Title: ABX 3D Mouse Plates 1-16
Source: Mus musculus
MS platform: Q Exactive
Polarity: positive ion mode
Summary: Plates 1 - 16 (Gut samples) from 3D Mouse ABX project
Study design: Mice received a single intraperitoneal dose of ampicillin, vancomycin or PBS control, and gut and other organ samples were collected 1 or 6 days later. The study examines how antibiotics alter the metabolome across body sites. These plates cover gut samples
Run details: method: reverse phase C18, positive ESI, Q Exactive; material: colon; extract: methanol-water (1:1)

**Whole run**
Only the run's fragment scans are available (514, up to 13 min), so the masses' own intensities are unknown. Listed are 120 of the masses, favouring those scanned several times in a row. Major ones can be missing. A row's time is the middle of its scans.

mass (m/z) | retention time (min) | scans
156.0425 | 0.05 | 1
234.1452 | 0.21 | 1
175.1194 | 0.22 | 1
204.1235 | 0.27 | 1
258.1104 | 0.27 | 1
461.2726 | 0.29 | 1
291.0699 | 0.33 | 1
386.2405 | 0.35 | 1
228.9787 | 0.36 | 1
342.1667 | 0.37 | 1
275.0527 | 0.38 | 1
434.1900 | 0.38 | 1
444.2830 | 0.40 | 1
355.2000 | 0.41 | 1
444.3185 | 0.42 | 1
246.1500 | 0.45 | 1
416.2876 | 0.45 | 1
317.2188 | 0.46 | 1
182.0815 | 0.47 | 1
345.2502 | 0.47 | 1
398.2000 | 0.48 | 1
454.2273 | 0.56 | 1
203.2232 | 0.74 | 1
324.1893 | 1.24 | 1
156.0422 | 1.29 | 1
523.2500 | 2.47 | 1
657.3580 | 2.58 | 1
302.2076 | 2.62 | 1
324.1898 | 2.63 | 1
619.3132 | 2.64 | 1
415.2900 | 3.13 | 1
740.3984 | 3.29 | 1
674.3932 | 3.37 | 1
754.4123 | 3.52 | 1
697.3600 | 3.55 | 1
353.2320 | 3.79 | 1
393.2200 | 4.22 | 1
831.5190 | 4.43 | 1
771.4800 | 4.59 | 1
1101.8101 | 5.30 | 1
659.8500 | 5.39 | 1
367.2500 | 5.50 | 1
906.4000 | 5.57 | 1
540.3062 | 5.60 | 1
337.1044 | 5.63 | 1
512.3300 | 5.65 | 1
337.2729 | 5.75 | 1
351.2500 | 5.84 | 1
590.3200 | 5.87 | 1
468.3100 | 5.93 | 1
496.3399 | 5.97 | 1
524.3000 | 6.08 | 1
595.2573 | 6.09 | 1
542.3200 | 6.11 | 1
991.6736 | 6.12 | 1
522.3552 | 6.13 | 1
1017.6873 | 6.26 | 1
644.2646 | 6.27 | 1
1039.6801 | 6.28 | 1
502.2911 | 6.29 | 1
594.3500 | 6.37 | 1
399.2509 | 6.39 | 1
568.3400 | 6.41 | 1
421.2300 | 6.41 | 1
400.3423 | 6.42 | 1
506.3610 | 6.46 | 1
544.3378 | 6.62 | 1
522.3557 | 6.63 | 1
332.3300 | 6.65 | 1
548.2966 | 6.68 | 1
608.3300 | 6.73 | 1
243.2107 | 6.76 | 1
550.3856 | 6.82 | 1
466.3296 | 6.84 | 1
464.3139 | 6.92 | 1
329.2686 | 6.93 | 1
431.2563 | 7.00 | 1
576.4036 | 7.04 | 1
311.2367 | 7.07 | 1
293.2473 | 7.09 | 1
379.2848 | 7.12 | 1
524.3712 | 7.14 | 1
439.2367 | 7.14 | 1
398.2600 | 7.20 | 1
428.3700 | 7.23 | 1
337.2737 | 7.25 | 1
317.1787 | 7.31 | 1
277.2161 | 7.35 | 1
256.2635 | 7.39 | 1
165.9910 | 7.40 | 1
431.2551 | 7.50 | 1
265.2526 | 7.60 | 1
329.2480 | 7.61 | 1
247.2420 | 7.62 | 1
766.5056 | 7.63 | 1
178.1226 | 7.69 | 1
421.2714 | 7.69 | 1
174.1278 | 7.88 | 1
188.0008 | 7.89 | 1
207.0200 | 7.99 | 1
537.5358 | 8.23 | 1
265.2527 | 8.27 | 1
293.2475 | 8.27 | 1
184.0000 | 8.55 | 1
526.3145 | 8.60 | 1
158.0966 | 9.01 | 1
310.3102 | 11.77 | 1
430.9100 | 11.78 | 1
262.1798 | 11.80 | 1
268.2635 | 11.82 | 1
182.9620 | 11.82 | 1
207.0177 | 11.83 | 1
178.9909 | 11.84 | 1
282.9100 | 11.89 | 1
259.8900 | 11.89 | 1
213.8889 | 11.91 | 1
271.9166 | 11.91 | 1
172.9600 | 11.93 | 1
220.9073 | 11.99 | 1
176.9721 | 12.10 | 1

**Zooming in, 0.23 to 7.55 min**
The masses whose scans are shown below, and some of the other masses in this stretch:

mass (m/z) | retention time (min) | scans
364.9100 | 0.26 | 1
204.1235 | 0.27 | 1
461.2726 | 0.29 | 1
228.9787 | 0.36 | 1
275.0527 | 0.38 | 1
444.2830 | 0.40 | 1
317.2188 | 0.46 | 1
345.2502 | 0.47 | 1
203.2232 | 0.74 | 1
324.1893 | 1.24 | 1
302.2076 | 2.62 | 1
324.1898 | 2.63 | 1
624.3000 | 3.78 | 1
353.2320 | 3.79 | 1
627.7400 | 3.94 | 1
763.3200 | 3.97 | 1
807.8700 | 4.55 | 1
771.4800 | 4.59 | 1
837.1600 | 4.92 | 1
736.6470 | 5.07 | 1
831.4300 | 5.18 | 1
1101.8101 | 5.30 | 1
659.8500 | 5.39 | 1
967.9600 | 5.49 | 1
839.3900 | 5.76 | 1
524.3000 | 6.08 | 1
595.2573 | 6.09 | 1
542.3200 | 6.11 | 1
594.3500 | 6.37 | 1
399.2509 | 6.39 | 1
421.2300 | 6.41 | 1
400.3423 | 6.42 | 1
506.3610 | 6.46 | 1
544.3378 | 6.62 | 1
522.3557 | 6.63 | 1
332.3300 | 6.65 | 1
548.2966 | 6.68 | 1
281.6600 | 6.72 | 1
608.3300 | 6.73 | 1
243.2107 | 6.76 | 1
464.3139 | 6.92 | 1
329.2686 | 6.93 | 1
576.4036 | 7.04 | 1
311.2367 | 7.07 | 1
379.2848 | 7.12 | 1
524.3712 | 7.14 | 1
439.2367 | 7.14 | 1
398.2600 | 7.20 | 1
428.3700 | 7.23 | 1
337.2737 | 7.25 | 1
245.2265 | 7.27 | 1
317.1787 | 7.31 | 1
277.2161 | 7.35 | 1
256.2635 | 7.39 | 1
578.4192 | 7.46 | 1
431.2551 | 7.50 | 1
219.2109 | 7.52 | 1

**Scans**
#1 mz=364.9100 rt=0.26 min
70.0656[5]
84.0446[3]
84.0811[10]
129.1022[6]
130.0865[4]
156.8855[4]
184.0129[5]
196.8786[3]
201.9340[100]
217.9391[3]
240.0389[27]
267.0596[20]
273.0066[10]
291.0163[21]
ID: Fragments with one fitting formula: 129.1022 C6H13N2O+, 84.0811 C5H10N+, 70.0656 C4H8N+.

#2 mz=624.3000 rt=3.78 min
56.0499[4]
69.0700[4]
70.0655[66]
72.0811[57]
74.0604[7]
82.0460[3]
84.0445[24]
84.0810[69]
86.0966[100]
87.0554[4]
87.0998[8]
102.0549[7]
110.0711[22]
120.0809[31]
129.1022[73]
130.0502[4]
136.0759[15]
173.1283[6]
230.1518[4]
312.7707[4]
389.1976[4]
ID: Fragments with one fitting formula: 136.0759 C8H10NO+, 129.1022 C6H13N2O+, 120.0809 C8H10N+, 110.0711 C5H8N3+, 102.0549 C4H8NO2+, 86.0966 C5H12N+, 84.0810 C5H10N+, 84.0445 C4H6NO+, 74.0604 C3H8NO+, 72.0811 C4H10N+, 70.0655 C4H8N+. Possible markers: 120.0809 (phenylalanine immonium), 110.0711 (histidine immonium), 86.0966 (leucine or isoleucine immonium).

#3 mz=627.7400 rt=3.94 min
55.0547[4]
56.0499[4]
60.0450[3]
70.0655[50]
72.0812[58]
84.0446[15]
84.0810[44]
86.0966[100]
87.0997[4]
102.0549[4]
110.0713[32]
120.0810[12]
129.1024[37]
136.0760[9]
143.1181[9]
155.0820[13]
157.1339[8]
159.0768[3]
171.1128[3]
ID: Fragments with one fitting formula: 157.1339 C8H17N2O+, 155.0820 C7H11N2O2+, 143.1181 C7H15N2O+, 136.0760 C8H10NO+, 129.1024 C6H13N2O+, 120.0810 C8H10N+, 110.0713 C5H8N3+, 86.0966 C5H12N+, 84.0810 C5H10N+, 84.0446 C4H6NO+, 72.0812 C4H10N+, 70.0655 C4H8N+. Possible markers: 110.0713 (histidine immonium), 86.0966 (leucine or isoleucine immonium), 84.0810 (lysine or pipecolate immonium).

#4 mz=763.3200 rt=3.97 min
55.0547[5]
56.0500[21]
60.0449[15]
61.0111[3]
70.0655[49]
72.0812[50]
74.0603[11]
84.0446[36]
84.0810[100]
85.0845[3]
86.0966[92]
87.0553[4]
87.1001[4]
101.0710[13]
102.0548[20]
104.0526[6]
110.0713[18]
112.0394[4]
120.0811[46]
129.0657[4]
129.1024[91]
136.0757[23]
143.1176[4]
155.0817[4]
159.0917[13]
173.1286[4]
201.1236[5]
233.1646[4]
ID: Fragments with one fitting formula: 159.0917 C10H11N2+, 136.0757 C8H10NO+, 129.1024 C6H13N2O+, 120.0811 C8H10N+, 110.0713 C5H8N3+, 102.0548 C4H8NO2+, 101.0710 C4H9N2O+, 86.0966 C5H12N+, 84.0810 C5H10N+, 84.0446 C4H6NO+, 74.0603 C3H8NO+, 72.0812 C4H10N+, 70.0655 C4H8N+, 60.0449 C2H6NO+, 56.0500 C3H6N+, 55.0547 C4H7+. Possible markers: 136.0757 (tyrosine immonium), 120.0811 (phenylalanine immonium), 110.0713 (histidine immonium).

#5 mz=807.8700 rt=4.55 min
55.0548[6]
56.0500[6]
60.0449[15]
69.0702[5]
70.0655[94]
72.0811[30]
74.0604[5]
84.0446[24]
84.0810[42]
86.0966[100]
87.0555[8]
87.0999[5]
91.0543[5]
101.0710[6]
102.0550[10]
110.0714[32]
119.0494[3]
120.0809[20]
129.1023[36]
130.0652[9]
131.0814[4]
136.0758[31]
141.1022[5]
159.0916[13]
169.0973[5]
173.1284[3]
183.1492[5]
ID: Fragments with one fitting formula: 159.0916 C10H11N2+, 136.0758 C8H10NO+, 130.0652 C9H8N+, 129.1023 C6H13N2O+, 120.0809 C8H10N+, 110.0714 C5H8N3+, 102.0550 C4H8NO2+, 101.0710 C4H9N2O+, 87.0555 C3H7N2O+, 86.0966 C5H12N+, 84.0810 C5H10N+, 84.0446 C4H6NO+, 72.0811 C4H10N+, 70.0655 C4H8N+, 60.0449 C2H6NO+, 56.0500 C3H6N+, 55.0548 C4H7+. Possible markers: 136.0758 (tyrosine immonium), 120.0809 (phenylalanine immonium), 110.0714 (histidine immonium).

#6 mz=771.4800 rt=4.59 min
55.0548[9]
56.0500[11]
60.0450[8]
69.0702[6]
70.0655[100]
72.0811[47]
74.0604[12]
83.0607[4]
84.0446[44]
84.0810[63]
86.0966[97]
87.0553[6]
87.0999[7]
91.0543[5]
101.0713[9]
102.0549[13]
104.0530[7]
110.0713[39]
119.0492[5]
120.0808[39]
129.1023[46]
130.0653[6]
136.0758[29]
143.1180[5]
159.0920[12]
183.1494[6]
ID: Fragments with one fitting formula: 159.0920 C10H11N2+, 136.0758 C8H10NO+, 130.0653 C9H8N+, 129.1023 C6H13N2O+, 120.0808 C8H10N+, 110.0713 C5H8N3+, 102.0549 C4H8NO2+, 101.0713 C4H9N2O+, 91.0543 C7H7+, 87.0553 C3H7N2O+, 86.0966 C5H12N+, 84.0810 C5H10N+, 84.0446 C4H6NO+, 74.0604 C3H8NO+, 72.0811 C4H10N+, 70.0655 C4H8N+, 69.0702 C5H9+, 60.0450 C2H6NO+, 56.0500 C3H6N+, 55.0548 C4H7+. Possible markers: 136.0758 (tyrosine immonium), 120.0808 (phenylalanine immonium), 110.0713 (histidine immonium).

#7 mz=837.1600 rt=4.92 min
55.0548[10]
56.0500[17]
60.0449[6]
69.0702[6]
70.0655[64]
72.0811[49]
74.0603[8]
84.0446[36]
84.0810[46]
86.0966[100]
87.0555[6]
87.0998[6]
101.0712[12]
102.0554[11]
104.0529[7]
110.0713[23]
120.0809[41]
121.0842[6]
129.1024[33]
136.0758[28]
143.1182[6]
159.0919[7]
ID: Fragments with one fitting formula: 159.0919 C10H11N2+, 143.1182 C7H15N2O+, 136.0758 C8H10NO+, 129.1024 C6H13N2O+, 120.0809 C8H10N+, 110.0713 C5H8N3+, 102.0554 C4H8NO2+, 101.0712 C4H9N2O+, 87.0555 C3H7N2O+, 86.0966 C5H12N+, 84.0810 C5H10N+, 84.0446 C4H6NO+, 74.0603 C3H8NO+, 72.0811 C4H10N+, 70.0655 C4H8N+, 69.0702 C5H9+, 60.0449 C2H6NO+, 56.0500 C3H6N+, 55.0548 C4H7+. Possible markers: 136.0758 (tyrosine immonium), 120.0809 (phenylalanine immonium), 110.0713 (histidine immonium).

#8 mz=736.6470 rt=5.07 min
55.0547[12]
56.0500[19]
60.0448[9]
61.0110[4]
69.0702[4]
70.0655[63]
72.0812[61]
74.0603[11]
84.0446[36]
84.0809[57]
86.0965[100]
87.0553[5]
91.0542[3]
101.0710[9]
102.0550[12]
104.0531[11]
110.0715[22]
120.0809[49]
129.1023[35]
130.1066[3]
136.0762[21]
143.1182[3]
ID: Fragments with one fitting formula: 136.0762 C8H10NO+, 129.1023 C6H13N2O+, 120.0809 C8H10N+, 110.0715 C5H8N3+, 102.0550 C4H8NO2+, 101.0710 C4H9N2O+, 86.0965 C5H12N+, 84.0809 C5H10N+, 84.0446 C4H6NO+, 74.0603 C3H8NO+, 72.0812 C4H10N+, 70.0655 C4H8N+, 60.0448 C2H6NO+, 56.0500 C3H6N+, 55.0547 C4H7+. Possible markers: 136.0762 (tyrosine immonium), 120.0809 (phenylalanine immonium), 110.0715 (histidine immonium).

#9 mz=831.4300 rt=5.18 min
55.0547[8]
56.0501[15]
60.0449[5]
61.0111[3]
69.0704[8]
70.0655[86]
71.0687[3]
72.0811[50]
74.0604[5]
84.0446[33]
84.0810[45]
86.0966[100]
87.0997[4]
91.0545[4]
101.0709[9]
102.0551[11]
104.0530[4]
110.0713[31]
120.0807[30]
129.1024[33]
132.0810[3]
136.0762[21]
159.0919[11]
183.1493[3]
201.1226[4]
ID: Fragments with one fitting formula: 159.0919 C10H11N2+, 136.0762 C8H10NO+, 129.1024 C6H13N2O+, 120.0807 C8H10N+, 110.0713 C5H8N3+, 102.0551 C4H8NO2+, 101.0709 C4H9N2O+, 86.0966 C5H12N+, 84.0810 C5H10N+, 84.0446 C4H6NO+, 72.0811 C4H10N+, 70.0655 C4H8N+, 69.0704 C5H9+, 56.0501 C3H6N+, 55.0547 C4H7+. Possible markers: 136.0762 (tyrosine immonium), 120.0807 (phenylalanine immonium), 110.0713 (histidine immonium).

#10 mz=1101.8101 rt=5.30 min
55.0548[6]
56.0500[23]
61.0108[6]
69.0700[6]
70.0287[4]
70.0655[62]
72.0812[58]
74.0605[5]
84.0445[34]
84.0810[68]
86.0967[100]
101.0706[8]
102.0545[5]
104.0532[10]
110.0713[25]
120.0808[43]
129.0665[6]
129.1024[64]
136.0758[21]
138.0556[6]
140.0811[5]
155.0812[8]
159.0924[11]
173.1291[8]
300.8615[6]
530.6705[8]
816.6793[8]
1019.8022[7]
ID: Fragments with one fitting formula: 173.1291 C8H17N2O2+, 159.0924 C10H11N2+, 138.0556 C7H8NO2+, 136.0758 C8H10NO+, 129.1024 C6H13N2O+, 129.0665 C5H9N2O2+, 120.0808 C8H10N+, 110.0713 C5H8N3+, 102.0545 C4H8NO2+, 101.0706 C4H9N2O+, 86.0967 C5H12N+, 84.0810 C5H10N+, 84.0445 C4H6NO+, 74.0605 C3H8NO+, 72.0812 C4H10N+, 70.0655 C4H8N+, 69.0700 C5H9+, 56.0500 C3H6N+, 55.0548 C4H7+. Possible markers: 136.0758 (tyrosine immonium), 120.0808 (phenylalanine immonium), 110.0713 (histidine immonium).

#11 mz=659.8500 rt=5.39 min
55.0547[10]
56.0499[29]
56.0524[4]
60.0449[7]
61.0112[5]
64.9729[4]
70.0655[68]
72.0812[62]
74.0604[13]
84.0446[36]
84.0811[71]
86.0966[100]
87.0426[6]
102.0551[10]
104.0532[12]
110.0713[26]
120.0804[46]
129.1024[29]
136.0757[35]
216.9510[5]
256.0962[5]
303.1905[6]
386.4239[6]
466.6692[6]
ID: Fragments with one fitting formula: 136.0757 C8H10NO+, 129.1024 C6H13N2O+, 120.0804 C8H10N+, 110.0713 C5H8N3+, 102.0551 C4H8NO2+, 86.0966 C5H12N+, 84.0811 C5H10N+, 84.0446 C4H6NO+, 74.0604 C3H8NO+, 72.0812 C4H10N+, 70.0655 C4H8N+, 60.0449 C2H6NO+, 56.0499 C3H6N+, 55.0547 C4H7+. Possible markers: 136.0757 (tyrosine immonium), 120.0804 (phenylalanine immonium), 110.0713 (histidine immonium).

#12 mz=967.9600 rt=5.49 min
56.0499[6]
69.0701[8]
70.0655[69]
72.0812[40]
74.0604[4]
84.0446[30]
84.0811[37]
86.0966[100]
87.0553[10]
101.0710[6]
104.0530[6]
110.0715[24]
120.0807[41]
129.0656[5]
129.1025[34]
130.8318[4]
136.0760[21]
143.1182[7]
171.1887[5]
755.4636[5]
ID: Fragments with one fitting formula: 143.1182 C7H15N2O+, 136.0760 C8H10NO+, 129.1025 C6H13N2O+, 120.0807 C8H10N+, 110.0715 C5H8N3+, 101.0710 C4H9N2O+, 87.0553 C3H7N2O+, 86.0966 C5H12N+, 84.0811 C5H10N+, 84.0446 C4H6NO+, 72.0812 C4H10N+, 70.0655 C4H8N+, 69.0701 C5H9+, 56.0499 C3H6N+. Possible markers: 136.0760 (tyrosine immonium), 120.0807 (phenylalanine immonium), 110.0715 (histidine immonium).

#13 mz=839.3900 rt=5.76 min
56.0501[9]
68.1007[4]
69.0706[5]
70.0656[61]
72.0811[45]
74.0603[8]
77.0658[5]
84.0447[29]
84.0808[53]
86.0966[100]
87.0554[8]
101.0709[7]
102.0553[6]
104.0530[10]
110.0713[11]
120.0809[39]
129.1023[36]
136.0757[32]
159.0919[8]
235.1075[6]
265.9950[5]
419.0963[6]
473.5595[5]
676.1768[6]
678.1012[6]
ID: Fragments with one fitting formula: 159.0919 C10H11N2+, 136.0757 C8H10NO+, 129.1023 C6H13N2O+, 120.0809 C8H10N+, 110.0713 C5H8N3+, 102.0553 C4H8NO2+, 101.0709 C4H9N2O+, 87.0554 C3H7N2O+, 86.0966 C5H12N+, 84.0808 C5H10N+, 84.0447 C4H6NO+, 74.0603 C3H8NO+, 72.0811 C4H10N+, 70.0656 C4H8N+, 69.0706 C5H9+, 56.0501 C3H6N+. Possible markers: 136.0757 (tyrosine immonium), 120.0809 (phenylalanine immonium), 86.0966 (leucine or isoleucine immonium).

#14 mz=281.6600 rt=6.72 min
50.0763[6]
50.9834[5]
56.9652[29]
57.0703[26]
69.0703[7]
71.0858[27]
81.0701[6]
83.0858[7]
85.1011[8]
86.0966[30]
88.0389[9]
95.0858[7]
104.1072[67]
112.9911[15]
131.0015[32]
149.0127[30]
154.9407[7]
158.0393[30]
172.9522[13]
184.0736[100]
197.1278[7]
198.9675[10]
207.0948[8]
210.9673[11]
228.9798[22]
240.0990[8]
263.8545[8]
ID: Fragments with one fitting formula: 81.0701 C6H9+, 71.0858 C5H11+, 69.0703 C5H9+, 57.0703 C4H9+.

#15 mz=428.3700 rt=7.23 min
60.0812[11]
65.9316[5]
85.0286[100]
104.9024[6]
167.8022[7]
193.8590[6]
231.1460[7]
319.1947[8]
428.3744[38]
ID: Fragments with one fitting formula: 85.0286 C4H5O2+, 60.0812 C3H10N+. Possible markers: 85.0286 (the acylcarnitine marker).

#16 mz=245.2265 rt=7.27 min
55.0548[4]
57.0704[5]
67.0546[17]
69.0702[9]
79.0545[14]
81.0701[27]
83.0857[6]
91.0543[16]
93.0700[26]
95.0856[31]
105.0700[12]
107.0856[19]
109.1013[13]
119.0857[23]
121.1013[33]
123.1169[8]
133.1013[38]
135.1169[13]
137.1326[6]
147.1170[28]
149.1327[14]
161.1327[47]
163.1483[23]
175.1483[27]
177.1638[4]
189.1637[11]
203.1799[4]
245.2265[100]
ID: Composition C18H29+; not identified further.
Assigned peaks:
  55.0548: C4H7+
  57.0704: C4H9+
  67.0546: C5H7+
  69.0702: C5H9+
  79.0545: C6H7+
  81.0701: C6H9+
  83.0857: C6H11+
  91.0543: C7H7+
  93.0700: C7H9+
  95.0856: C7H11+
  105.0700: C8H9+
  107.0856: C8H11+
  109.1013: C8H13+
  119.0857: C9H11+
  121.1013: C9H13+
  123.1169: C9H15+
  133.1013: C10H13+
  135.1169: C10H15+
  137.1326: C10H17+
  147.1170: C11H15+ (C7H14 lost)
  149.1327: C11H17+ (C7H12 lost)
  161.1327: C12H17+ (C6H12 lost)
  163.1483: C12H19+ (C6H10 lost)
  175.1483: C13H19+ (C5H10 lost)
  177.1638: C13H21+ (C5H8 lost)
  189.1637: C14H21+ (C4H8 lost)
  203.1799: C15H23+ (C3H6 lost)
  245.2265: C18H29+ precursor

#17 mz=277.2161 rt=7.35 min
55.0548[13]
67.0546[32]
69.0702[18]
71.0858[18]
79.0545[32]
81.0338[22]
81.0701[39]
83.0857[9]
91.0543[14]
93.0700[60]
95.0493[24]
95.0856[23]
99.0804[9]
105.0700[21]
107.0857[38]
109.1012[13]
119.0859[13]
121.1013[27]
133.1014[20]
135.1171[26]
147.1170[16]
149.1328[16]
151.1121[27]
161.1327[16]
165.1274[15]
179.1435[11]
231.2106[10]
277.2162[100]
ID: Composition C18H29O2+; not identified further.
Assigned peaks:
  55.0548: C4H7+
  67.0546: C5H7+
  69.0702: C5H9+
  71.0858: C5H11+
  79.0545: C6H7+
  81.0338: C5H5O+
  81.0701: C6H9+
  83.0857: C6H11+
  91.0543: C7H7+
  93.0700: C7H9+
  95.0493: C6H7O+
  95.0856: C7H11+
  99.0804: C6H11O+
  105.0700: C8H9+
  107.0857: C8H11+
  109.1012: C8H13+
  119.0859: C9H11+
  121.1013: C9H13+
  133.1014: C10H13+
  135.1171: C10H15+
  147.1170: C11H15+
  149.1328: C11H17+
  151.1121: C10H15O+
  161.1327: C12H17+
  165.1274: C11H17O+
  179.1435: C12H19O+ (C6H10O lost)
  231.2106: C17H27+ (CH2O2 lost)
  277.2162: C18H29O2+ precursor

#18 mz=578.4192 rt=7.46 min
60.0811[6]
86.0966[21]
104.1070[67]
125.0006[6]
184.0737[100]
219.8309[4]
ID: Lipid: LPC 22:1 (C30H60NO7P, [M+H]+).
Assigned peaks:
  60.0811: C3H10N+
  86.0966: C5H12N+
  104.1070: C5H14NO+
  125.0006: C2H6O4P+
  184.0737: C5H15NO4P+

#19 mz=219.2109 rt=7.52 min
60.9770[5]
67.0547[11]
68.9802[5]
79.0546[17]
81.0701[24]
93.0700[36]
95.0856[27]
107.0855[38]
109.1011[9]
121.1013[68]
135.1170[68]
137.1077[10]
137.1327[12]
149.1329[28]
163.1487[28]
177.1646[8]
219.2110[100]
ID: Composition C16H27+; not identified further.
Assigned peaks:
  67.0547: C5H7+
  79.0546: C6H7+
  81.0701: C6H9+
  93.0700: C7H9+
  95.0856: C7H11+
  107.0855: C8H11+
  109.1011: C8H13+
  121.1013: C9H13+ (C7H14 lost)
  135.1170: C10H15+ (C6H12 lost)
  137.1327: C10H17+ (C6H10 lost)
  149.1329: C11H17+ (C5H10 lost)
  163.1487: C12H19+ (C4H8 lost)
  177.1646: C13H21+ (C3H6 lost)
  219.2110: C16H27+ precursor

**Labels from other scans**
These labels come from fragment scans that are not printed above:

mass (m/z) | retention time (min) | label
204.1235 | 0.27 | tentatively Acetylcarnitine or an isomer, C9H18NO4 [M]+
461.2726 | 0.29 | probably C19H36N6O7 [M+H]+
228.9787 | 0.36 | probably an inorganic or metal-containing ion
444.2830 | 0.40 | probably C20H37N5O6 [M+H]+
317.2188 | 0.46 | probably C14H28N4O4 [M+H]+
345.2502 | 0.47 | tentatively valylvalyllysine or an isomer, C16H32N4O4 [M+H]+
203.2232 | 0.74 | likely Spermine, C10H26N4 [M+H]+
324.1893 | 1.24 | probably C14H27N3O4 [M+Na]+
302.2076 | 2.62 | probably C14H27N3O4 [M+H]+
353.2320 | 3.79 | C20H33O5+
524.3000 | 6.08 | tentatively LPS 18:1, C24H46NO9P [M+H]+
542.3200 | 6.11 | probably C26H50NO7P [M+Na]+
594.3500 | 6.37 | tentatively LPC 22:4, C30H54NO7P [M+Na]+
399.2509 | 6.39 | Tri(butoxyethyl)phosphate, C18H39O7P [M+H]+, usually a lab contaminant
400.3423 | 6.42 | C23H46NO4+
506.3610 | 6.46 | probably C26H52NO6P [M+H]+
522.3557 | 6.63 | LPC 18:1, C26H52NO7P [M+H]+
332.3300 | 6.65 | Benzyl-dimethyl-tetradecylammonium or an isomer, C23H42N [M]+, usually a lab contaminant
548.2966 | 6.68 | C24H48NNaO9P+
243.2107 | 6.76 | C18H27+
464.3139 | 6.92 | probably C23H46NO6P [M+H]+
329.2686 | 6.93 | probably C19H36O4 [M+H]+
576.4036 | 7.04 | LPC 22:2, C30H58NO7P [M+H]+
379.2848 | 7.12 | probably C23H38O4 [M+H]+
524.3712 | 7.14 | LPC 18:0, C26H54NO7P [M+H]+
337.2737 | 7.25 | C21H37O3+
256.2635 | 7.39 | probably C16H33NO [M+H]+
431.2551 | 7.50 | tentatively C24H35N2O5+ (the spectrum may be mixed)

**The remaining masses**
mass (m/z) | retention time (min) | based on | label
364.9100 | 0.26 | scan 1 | unlabelled
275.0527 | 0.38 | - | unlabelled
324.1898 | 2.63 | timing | probably [M+Na]+ of the molecule that gives 302.2076 (C14H27N3O4)
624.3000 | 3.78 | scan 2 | unlabelled
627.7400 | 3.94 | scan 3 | unlabelled
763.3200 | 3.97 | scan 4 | unlabelled
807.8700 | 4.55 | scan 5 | unlabelled
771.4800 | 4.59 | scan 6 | unlabelled
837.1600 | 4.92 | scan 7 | unlabelled
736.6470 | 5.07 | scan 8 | unlabelled
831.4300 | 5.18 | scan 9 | unlabelled
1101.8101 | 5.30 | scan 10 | unlabelled
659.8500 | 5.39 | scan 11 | unlabelled
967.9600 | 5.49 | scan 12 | unlabelled
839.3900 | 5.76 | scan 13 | unlabelled
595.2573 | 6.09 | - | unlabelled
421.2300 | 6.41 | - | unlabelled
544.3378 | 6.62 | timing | probably [M+Na]+ of the molecule that gives 522.3557 (LPC 18:1)
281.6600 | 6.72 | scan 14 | unlabelled
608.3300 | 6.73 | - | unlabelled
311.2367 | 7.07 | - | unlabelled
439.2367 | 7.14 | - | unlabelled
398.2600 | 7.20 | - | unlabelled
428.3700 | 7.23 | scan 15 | unlabelled
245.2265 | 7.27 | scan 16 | C18H29+
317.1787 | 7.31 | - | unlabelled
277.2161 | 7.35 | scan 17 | C18H29O2+
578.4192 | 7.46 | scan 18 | LPC 22:1, C30H60NO7P [M+H]+
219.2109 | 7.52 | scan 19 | C16H27+

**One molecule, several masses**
- At 2.62 min, 2 masses probably come from one molecule, C14H27N3O4: 302.2076 [M+H]+ and 324.1898 [M+Na]+.
- At 6.63 min, 2 masses probably come from one molecule, LPC 18:1 (C26H52NO7P): 522.3557 [M+H]+ and 544.3378 [M+Na]+.